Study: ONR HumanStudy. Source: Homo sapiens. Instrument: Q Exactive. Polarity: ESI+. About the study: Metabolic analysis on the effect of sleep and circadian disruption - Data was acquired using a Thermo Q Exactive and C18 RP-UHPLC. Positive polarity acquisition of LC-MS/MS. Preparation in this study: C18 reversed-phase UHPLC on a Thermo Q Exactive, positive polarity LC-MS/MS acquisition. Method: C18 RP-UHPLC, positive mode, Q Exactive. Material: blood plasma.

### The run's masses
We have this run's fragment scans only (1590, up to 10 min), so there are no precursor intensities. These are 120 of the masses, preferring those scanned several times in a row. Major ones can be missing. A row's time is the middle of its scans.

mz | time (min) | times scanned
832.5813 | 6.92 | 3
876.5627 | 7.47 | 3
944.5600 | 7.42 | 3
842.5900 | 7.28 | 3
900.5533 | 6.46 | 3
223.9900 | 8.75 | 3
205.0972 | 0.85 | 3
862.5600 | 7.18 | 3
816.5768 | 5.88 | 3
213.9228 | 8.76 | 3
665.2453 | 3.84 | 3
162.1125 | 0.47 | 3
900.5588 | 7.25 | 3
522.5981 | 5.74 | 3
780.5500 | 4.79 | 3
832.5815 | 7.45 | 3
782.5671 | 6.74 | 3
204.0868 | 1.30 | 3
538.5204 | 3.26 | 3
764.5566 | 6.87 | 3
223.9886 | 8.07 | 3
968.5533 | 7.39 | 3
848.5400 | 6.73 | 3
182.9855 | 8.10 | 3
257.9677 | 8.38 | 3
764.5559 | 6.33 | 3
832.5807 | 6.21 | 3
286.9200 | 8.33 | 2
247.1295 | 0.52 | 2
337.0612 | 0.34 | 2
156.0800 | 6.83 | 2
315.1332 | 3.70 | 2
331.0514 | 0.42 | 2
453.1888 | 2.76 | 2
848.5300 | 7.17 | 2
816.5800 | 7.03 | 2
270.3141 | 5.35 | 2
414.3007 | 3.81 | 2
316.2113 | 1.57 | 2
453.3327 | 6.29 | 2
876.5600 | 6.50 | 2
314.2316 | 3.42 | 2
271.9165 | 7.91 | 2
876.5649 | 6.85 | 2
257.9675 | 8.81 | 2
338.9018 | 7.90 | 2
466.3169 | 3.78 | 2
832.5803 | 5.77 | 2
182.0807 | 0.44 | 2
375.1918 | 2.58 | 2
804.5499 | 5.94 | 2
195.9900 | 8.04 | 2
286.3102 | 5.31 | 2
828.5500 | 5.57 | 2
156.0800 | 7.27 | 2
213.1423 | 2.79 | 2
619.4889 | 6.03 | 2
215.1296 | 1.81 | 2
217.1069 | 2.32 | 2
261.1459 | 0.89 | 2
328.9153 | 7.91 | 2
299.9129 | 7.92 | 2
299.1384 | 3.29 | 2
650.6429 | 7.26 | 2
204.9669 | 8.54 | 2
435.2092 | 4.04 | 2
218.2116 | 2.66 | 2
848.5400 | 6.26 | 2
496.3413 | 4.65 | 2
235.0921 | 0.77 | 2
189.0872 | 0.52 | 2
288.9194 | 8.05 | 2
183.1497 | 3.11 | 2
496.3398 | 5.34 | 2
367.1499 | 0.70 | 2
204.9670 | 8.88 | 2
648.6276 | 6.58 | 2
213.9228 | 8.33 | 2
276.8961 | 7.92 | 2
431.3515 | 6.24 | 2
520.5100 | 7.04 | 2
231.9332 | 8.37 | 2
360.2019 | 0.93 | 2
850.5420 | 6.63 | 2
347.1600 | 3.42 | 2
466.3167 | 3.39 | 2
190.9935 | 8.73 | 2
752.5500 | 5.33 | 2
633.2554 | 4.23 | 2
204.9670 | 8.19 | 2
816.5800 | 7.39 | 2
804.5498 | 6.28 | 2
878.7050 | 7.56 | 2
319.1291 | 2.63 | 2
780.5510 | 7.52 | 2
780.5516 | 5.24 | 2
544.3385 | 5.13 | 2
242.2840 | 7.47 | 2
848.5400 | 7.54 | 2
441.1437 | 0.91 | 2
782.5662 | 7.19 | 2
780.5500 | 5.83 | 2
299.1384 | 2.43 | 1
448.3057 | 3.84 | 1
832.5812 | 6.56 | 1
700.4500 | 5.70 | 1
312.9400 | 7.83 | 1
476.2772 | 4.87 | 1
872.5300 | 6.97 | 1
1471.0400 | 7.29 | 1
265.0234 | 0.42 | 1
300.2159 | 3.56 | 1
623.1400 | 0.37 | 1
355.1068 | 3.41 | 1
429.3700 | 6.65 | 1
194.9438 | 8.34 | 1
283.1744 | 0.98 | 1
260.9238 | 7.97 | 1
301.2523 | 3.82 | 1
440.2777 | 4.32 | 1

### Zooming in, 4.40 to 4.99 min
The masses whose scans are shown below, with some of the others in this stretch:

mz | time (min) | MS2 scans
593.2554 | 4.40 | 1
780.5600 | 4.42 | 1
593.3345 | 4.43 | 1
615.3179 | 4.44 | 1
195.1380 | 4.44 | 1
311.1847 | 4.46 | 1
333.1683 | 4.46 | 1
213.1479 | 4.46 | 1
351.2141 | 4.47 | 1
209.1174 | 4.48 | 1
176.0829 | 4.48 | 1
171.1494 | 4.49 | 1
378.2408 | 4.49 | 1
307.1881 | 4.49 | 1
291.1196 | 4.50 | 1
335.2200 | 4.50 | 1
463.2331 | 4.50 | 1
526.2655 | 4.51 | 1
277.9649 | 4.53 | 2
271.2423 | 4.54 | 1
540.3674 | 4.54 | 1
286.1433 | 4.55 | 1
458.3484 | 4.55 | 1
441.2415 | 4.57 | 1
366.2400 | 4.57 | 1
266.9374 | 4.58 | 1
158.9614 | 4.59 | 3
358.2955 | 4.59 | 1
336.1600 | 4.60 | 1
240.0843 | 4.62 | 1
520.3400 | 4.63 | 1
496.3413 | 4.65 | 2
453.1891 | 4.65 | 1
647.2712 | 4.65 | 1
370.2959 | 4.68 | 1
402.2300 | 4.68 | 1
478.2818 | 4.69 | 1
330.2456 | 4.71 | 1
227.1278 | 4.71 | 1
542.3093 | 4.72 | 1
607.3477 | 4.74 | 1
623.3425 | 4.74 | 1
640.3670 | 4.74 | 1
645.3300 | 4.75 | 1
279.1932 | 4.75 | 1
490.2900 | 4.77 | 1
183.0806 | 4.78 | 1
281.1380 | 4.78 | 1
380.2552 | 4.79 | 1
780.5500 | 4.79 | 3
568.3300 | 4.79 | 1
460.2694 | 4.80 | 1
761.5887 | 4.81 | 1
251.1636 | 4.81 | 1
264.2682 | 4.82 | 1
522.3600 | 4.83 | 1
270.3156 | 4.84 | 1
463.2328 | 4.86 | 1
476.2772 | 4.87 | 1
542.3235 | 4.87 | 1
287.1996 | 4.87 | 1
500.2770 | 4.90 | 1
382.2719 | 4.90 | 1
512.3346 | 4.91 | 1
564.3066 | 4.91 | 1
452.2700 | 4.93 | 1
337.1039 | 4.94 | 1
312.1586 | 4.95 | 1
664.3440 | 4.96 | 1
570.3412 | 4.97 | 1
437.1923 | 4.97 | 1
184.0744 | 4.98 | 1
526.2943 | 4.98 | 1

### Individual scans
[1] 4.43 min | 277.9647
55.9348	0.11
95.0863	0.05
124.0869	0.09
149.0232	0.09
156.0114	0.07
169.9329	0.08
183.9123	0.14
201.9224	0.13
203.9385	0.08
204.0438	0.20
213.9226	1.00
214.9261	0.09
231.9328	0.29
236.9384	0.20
Likely inorganic or metal-containing ion. (p = 0.80)

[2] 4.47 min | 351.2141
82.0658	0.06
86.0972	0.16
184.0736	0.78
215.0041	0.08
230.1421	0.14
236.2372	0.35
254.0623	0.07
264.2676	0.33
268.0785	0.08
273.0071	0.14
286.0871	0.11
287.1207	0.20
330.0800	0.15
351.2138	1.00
Fragments with one fitting formula: 82.0658 C5H8N+.

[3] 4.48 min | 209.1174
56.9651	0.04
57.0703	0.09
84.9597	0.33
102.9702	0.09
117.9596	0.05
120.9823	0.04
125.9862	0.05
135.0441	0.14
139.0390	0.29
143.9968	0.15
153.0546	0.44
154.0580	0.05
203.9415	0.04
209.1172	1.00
Tentative composition C12H17O3+. Possibly formed in the source. (p = 0.88).
Peak formulas, by exact mass:
- m/z 209.1172 precursor
- m/z 153.0546 C8H9O3+ (loss of C4H8)
- m/z 139.0390 C7H7O3+ (loss of C5H10)
- m/z 135.0441 C8H7O2+ (loss of C4H10O)
- m/z 57.0703 C4H9+

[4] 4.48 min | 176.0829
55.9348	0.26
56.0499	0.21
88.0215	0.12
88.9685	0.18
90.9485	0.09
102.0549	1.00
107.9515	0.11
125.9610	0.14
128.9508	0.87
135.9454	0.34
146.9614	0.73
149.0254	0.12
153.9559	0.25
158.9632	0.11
Likely calcium adduct ion: CaC5H16N2O2+. (p = 0.56)

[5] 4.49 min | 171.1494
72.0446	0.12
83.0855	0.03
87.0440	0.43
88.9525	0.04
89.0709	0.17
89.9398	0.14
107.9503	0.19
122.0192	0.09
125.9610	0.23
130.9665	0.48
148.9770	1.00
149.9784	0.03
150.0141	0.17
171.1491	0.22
Tentative composition C9H19N2O+. Some main peaks are unassigned, so the spectrum may be mixed.

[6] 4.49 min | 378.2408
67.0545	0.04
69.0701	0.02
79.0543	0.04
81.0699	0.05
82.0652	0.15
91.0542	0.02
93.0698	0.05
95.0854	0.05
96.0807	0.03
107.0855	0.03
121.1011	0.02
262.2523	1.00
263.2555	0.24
The ion is C18H37NO5P+.

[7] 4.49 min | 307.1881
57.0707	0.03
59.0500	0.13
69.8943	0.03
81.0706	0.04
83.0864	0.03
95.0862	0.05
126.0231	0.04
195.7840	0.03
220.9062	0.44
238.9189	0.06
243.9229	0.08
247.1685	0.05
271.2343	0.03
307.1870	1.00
Fragments with one fitting formula: 95.0862 C7H11+, 81.0706 C6H9+, 59.0500 C3H7O+, 57.0707 C4H9+.

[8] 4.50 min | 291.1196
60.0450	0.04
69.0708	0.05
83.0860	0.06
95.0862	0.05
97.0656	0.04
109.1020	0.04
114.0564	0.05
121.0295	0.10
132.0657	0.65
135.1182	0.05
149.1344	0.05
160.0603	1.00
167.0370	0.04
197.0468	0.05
The ion is C14H20NaO5+. This ion alone may not settle the call. Some main peaks are unassigned, so the spectrum may be mixed.

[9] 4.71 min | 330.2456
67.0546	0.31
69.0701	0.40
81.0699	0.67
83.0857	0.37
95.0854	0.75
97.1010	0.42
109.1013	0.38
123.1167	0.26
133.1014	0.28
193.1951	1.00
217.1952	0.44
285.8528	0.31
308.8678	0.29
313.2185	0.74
Formula candidates: C18H36NO2S+, score 0.51. Top candidate: [M+H]+ of C18H35NO2S. If C18H36NO2S+: peaks explained: 313.2185 C18H33O2S+, 217.1952 C16H25+, 193.1951 C14H25+, 133.1014 C10H13+, 123.1167 C9H15+, 109.1013 C8H13+, 97.1010 C7H13+, 95.0854 C7H11+, 83.0857 C6H11+, 81.0699 C6H9+, 69.0701 C5H9+, 67.0546 C5H7+. Neutral losses: NH3 to 313.2185.

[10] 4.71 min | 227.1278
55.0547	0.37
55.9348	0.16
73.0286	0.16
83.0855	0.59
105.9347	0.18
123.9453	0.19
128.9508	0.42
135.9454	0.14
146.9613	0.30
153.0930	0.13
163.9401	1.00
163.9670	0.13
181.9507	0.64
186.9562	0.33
The ion is C12H19O4+. Some main peaks are unassigned, so the spectrum may be mixed.

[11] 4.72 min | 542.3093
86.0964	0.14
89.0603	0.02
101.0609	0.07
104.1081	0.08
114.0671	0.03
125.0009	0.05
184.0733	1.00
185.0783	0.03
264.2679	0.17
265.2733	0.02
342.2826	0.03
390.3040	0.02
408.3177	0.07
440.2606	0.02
Tentative composition C24H49NO10P+. This scan alone may not settle the call. (p = 0.71).
Peak formulas, by exact mass:
- m/z 264.2679 C18H34N+
- m/z 184.0733 C5H15NO4P+
- m/z 86.0964 C5H12N+

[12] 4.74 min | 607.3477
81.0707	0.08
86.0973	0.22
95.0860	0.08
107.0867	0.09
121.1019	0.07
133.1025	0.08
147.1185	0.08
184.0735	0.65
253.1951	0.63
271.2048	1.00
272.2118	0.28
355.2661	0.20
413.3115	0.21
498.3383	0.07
Fragments with one fitting formula: 121.1019 C9H13+, 95.0860 C7H11+.

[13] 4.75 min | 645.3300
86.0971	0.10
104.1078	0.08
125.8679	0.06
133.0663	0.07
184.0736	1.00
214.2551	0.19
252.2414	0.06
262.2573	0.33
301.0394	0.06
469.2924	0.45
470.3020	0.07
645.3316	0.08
Fragments with one fitting formula: 104.1078 C5H14NO+, 86.0971 C5H12N+.

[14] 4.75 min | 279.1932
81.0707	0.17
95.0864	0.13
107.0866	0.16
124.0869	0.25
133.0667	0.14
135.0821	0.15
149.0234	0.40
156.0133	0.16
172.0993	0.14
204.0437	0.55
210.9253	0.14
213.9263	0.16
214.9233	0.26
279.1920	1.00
Fragments with one fitting formula: 124.0869 C6H10N3+.

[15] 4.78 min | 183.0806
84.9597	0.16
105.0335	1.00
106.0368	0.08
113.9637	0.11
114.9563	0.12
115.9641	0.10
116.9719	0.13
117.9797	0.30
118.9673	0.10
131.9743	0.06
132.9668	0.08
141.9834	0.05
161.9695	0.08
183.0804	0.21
[M+H]+ of C13H10O, probably Benzophenone, O=C(c1ccccc1)c1ccccc1. (p = 0.76).
Peak formulas, by exact mass:
- m/z 183.0804 precursor
- m/z 105.0335 C7H5O+ benzoyl
Chance of each structure for C13H10O [M+H]+:
- 76% Benzophenone, O=C(c1ccccc1)c1ccccc1
- 24% other

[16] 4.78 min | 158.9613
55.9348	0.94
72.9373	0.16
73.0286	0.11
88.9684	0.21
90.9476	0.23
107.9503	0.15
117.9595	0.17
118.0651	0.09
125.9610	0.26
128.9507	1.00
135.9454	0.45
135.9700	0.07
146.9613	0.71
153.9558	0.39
Likely salt cluster ion. (p = 0.80)

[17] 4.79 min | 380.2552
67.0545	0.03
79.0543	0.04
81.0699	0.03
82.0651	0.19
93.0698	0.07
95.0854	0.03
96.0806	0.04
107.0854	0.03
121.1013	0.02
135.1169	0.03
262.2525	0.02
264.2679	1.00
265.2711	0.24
Likely the lipid SPBP 18:1;O2 (C18H38NO5P, [M+H]+).

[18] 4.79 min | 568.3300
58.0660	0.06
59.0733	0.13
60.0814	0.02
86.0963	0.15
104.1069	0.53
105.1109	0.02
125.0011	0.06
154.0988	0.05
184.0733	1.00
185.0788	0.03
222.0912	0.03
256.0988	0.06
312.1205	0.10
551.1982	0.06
Fragments with one fitting formula: 104.1069 C5H14NO+, 86.0963 C5H12N+.

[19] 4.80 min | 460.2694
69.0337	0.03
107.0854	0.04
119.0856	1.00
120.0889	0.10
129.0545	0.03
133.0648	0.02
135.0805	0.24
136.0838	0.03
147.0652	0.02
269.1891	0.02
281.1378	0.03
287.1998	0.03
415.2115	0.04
Likely formula C26H34O6 ([M+NH4]+, ion C26H38NO6+). This scan alone may not settle the call. (p = 0.73).
Peak formulas, by exact mass:
- m/z 135.0805 C9H11O+
- m/z 119.0856 C9H11+

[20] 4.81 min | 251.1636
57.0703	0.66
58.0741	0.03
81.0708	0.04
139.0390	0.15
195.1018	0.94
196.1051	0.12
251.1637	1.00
[M+H]+ of C15H22O3, probably 3,5-Di-Tert-Butyl-4-Hydroxybenzoic Acid, CC(C)(C)c1cc(C(=O)O)cc(C(C)(C)C)c1O. (p = 0.71).
Peak formulas, by exact mass:
- m/z 251.1637 precursor
- m/z 195.1018 C11H15O3+ from *c1cc(C(=O)O)cc(C(C)(C)C)c1O
- m/z 139.0390 C7H7O3+
- m/z 57.0703 C4H9+ from *C(C)(C)C
Chance of each structure for C15H22O3 [M+H]+:
- 71% 3,5-Di-Tert-Butyl-4-Hydroxybenzoic Acid, CC(C)(C)c1cc(C(=O)O)cc(C(C)(C)C)c1O
- 29% other

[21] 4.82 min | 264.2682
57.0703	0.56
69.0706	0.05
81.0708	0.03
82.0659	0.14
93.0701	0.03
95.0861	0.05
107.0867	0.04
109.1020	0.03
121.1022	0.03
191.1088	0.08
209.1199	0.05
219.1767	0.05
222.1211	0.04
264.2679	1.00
The ion is C18H34N+. This scan alone may not settle the call. (p = 0.94).
Peak formulas, by exact mass:
- m/z 264.2679 precursor
- m/z 109.1020 C8H13+
- m/z 95.0861 C7H11+
- m/z 93.0701 C7H9+
- m/z 82.0659 C5H8N+
- m/z 81.0708 C6H9+
- m/z 69.0706 C5H9+
- m/z 57.0703 C4H9+

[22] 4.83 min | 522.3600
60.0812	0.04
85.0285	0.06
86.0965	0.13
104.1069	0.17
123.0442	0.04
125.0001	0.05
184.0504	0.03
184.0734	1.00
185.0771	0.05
Fragments with one fitting formula: 104.1069 C5H14NO+, 86.0965 C5H12N+, 85.0285 C4H5O2+.

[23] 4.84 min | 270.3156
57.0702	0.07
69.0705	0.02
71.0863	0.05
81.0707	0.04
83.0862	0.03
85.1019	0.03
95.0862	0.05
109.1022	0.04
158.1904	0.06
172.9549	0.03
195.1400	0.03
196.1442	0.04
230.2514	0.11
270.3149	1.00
The ion is C18H40N+.

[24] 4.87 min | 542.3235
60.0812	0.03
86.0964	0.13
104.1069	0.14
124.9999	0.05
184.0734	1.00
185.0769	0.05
Level 3: LPC 20:5 | C28H48NO7P | [M+H]+.
Peak formulas, by exact mass:
- m/z 184.0734 C5H15NO4P+
- m/z 124.9999 C2H6O4P+
- m/z 104.1069 C5H14NO+
- m/z 86.0964 C5H12N+

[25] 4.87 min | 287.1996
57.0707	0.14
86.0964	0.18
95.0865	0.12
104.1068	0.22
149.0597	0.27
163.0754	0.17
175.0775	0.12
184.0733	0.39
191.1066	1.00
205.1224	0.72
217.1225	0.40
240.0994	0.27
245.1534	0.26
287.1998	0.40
Neutral losses: C3H6 to 245.1534. Fragments with one fitting formula: 86.0964 C5H12N+, 57.0707 C4H9+.

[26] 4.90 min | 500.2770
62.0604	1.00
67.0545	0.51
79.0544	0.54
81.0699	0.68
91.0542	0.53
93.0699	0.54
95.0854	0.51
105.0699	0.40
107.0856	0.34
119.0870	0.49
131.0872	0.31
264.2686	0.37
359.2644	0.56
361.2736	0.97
Tentative composition C25H43NO7P+. (p = 0.65).
Peak formulas, by exact mass:
- m/z 361.2736 C23H37O3+
- m/z 264.2686 C18H34N+
- m/z 107.0856 C8H11+
- m/z 105.0699 C8H9+
- m/z 95.0854 C7H11+
- m/z 93.0699 C7H9+
- m/z 91.0542 C7H7+
- m/z 81.0699 C6H9+
- m/z 79.0544 C6H7+
- m/z 67.0545 C5H7+
- m/z 62.0604 C2H8NO+

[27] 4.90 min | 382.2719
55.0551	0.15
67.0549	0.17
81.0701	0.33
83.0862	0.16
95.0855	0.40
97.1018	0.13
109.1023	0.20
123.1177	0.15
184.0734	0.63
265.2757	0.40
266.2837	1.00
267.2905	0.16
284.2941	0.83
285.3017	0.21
The ion is C18H41NO5P+. (p = 0.93). Class: Sphingolipids.
Peak formulas, by exact mass:
- m/z 284.2941 C18H38NO+ (loss of H3PO4)
- m/z 184.0734 C5H15NO4P+
- m/z 123.1177 C9H15+
- m/z 97.1018 C7H13+
- m/z 95.0855 C7H11+
- m/z 83.0862 C6H11+
- m/z 81.0701 C6H9+
- m/z 67.0549 C5H7+
- m/z 55.0551 C4H7+

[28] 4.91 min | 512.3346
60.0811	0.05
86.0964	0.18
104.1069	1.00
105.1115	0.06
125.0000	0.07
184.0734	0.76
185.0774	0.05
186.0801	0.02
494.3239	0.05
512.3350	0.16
A weak lead: LPC 16:0;O, C24H50NO8P, [M+H]+. (p = 0.99).
Peak formulas, by exact mass:
- m/z 512.3350 precursor
- m/z 494.3239 C24H49NO7P+ (loss of H2O)
- m/z 184.0734 C5H15NO4P+
- m/z 125.0000 C2H6O4P+
- m/z 104.1069 C5H14NO+
- m/z 86.0964 C5H12N+
- m/z 60.0811 C3H10N+

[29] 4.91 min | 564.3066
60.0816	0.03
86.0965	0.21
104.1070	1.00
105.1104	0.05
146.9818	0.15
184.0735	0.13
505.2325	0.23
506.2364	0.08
Elutes with scan 24, and the two masses fit one molecule, C28H48NO7P, as [M+H]+ there and [M+Na]+ here. A weak lead: LPC 20:5, C28H48NO7P, [M+Na]+. (p = 0.50).
Peak formulas, by exact mass:
- m/z 505.2325 C25H39NaO7P+ (loss of C3H9N)
- m/z 146.9818 C2H5NaO4P+
- m/z 104.1070 C5H14NO+
- m/z 86.0965 C5H12N+

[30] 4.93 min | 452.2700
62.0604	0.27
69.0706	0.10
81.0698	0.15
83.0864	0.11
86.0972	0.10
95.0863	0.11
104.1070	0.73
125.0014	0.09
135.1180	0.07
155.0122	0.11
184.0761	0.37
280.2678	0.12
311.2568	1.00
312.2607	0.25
Fragments with one fitting formula: 104.1070 C5H14NO+, 86.0972 C5H12N+, 81.0698 C6H9+, 69.0706 C5H9+, 62.0604 C2H8NO+.

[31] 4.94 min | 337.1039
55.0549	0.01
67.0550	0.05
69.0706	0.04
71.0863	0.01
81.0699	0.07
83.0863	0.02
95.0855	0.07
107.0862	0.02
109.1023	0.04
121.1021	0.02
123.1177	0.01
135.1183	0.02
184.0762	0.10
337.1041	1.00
Fragments with one fitting formula: 107.0862 C8H11+, 95.0855 C7H11+, 83.0863 C6H11+, 81.0699 C6H9+, 71.0863 C5H11+, 69.0706 C5H9+, 67.0550 C5H7+, 55.0549 C4H7+.

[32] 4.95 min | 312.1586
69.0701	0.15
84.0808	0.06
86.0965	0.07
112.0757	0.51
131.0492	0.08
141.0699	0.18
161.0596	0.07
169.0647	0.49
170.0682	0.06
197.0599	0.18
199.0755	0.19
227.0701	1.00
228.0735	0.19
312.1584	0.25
[M+H]+ of C19H21NO3, probably Piperettine, O=C(C=CC=CC=Cc1ccc2c(c1)OCO2)N1CCCCC1. (p = 0.72).
Peak formulas, by exact mass:
- m/z 312.1584 precursor
- m/z 227.0701 C14H11O3+ from *C(=O)C=CC=CC=Cc1ccc2c(c1)OCO2
- m/z 199.0755 C13H11O2+ from *C=CC=CC=Cc1ccc2c(c1)OCO2
- m/z 197.0599 C13H9O2+
- m/z 169.0647 C12H9O+
- m/z 161.0596 C10H9O2+
- m/z 141.0699 C11H9+
- m/z 131.0492 C9H7O+
- m/z 112.0757 C6H10NO+ from *C(=O)N1CCCCC1
- m/z 86.0965 C5H12N+ from *N1CCCCC1
- m/z 84.0808 C5H10N+ tetrahydropyridinium (piperidine type)
- m/z 69.0701 C5H9+
Chance of each structure for C19H21NO3 [M+H]+:
- 72% Piperettine, O=C(C=CC=CC=Cc1ccc2c(c1)OCO2)N1CCCCC1
- 28% other

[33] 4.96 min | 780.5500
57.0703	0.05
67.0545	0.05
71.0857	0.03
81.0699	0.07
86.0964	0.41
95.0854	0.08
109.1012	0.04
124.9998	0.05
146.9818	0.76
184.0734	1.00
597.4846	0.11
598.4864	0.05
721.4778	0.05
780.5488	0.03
A weak lead: PC 36:5, C44H78NO8P, [M+H]+. (p = 0.68).
Peak formulas, by exact mass:
- m/z 780.5488 precursor
- m/z 721.4778 C41H70O8P+ (loss of C3H9N)
- m/z 184.0734 C5H15NO4P+
- m/z 124.9998 C2H6O4P+
- m/z 95.0854 C7H11+
- m/z 86.0964 C5H12N+
- m/z 81.0699 C6H9+
- m/z 67.0545 C5H7+
- m/z 57.0703 C4H9+

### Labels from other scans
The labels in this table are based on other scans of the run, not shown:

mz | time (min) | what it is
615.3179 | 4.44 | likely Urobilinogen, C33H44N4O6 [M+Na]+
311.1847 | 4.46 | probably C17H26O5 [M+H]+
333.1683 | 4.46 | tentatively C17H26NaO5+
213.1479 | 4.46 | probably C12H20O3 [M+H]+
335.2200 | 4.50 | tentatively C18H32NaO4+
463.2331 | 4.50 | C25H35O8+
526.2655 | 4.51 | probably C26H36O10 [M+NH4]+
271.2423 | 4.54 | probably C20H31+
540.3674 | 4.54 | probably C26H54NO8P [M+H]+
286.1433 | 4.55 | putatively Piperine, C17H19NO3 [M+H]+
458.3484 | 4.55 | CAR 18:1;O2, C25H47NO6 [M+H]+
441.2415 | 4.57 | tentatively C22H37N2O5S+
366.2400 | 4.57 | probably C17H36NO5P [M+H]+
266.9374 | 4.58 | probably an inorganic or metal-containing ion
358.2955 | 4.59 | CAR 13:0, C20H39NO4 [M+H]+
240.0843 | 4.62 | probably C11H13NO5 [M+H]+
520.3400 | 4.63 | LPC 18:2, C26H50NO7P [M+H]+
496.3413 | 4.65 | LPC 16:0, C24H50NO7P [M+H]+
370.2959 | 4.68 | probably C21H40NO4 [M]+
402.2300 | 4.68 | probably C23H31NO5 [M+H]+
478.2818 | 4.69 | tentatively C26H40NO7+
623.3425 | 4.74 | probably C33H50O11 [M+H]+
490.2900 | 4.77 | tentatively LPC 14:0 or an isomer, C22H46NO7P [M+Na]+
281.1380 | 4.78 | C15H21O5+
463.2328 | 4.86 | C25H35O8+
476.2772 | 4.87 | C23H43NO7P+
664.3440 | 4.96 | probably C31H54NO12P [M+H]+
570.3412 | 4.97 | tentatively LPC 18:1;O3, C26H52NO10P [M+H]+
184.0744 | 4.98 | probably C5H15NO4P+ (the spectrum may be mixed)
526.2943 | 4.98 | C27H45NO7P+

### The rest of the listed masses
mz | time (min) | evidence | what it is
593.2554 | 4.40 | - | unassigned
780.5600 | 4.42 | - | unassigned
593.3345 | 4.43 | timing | probably [M+H]+ of the molecule that gives 615.3179 (likely Urobilinogen)
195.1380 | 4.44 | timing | probably [M+H-H2O]+ of the molecule that gives 213.1479 (C12H20O3)
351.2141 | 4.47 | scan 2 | unassigned
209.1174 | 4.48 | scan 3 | tentatively C12H17O3+
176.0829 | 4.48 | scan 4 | probably a calcium adduct ion
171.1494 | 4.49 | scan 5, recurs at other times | tentatively C9H19N2O+ (the spectrum may be mixed) (perhaps background, or a peak's tail)
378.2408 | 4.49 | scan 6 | probably C18H37NO5P+
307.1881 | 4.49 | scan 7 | unassigned
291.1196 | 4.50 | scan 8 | probably C14H20NaO5+ (the spectrum may be mixed)
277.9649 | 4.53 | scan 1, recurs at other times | probably an inorganic or metal-containing ion (perhaps background, or a peak's tail)
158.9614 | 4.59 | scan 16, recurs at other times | probably a salt cluster ion (perhaps background, or a peak's tail)
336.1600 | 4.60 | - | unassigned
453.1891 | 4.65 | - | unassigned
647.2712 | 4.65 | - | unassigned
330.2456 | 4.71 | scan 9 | unassigned
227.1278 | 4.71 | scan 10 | probably C12H19O4+ (the spectrum may be mixed)
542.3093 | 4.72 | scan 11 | tentatively C24H49NO10P+
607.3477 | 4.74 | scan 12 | unassigned
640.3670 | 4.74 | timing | probably [M+NH4]+ of the molecule that gives 623.3425 (C33H50O11)
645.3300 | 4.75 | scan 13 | unassigned
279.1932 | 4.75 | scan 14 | unassigned
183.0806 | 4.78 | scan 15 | likely Benzophenone, C13H10O [M+H]+, usually a lab contaminant
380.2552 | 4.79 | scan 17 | likely SPBP 18:1;O2, C18H38NO5P [M+H]+
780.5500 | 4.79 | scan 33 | tentatively PC 36:5, C44H78NO8P [M+H]+
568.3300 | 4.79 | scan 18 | unassigned
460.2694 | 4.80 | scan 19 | probably C26H34O6 [M+NH4]+
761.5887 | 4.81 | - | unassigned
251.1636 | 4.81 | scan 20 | likely 3,5-Di-Tert-Butyl-4-Hydroxybenzoic Acid, C15H22O3 [M+H]+, usually a lab contaminant
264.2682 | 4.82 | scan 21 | probably C18H34N+
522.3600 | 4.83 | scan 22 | unassigned
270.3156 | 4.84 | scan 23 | probably C18H40N+
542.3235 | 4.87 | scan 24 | LPC 20:5, C28H48NO7P [M+H]+
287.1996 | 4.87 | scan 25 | unassigned
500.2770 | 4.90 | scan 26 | tentatively C25H43NO7P+
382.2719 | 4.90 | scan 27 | C18H41NO5P+
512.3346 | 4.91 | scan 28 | tentatively LPC 16:0;O, C24H50NO8P [M+H]+
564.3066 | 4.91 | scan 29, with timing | probably [M+Na]+ of the molecule that gives 542.3235 (LPC 20:5)
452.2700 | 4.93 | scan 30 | unassigned
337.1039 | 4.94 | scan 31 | unassigned
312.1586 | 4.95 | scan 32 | likely Piperettine, C19H21NO3 [M+H]+
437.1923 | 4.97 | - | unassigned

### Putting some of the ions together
- At 4.44 min, 2 masses probably come from one molecule, likely Urobilinogen (C33H44N4O6): 615.3179 [M+Na]+ and 593.3345 [M+H]+.
- At 4.46 min, 2 masses probably come from one molecule, C12H20O3: 213.1479 [M+H]+ and 195.1380 [M+H-H2O]+.
- At 4.74 min, 2 masses probably come from one molecule, C33H50O11: 623.3425 [M+H]+ and 640.3670 [M+NH4]+.
- At 4.87 min, 2 masses probably come from one molecule, LPC 20:5 (C28H48NO7P): 542.3235 [M+H]+ and 564.3066 [M+Na]+.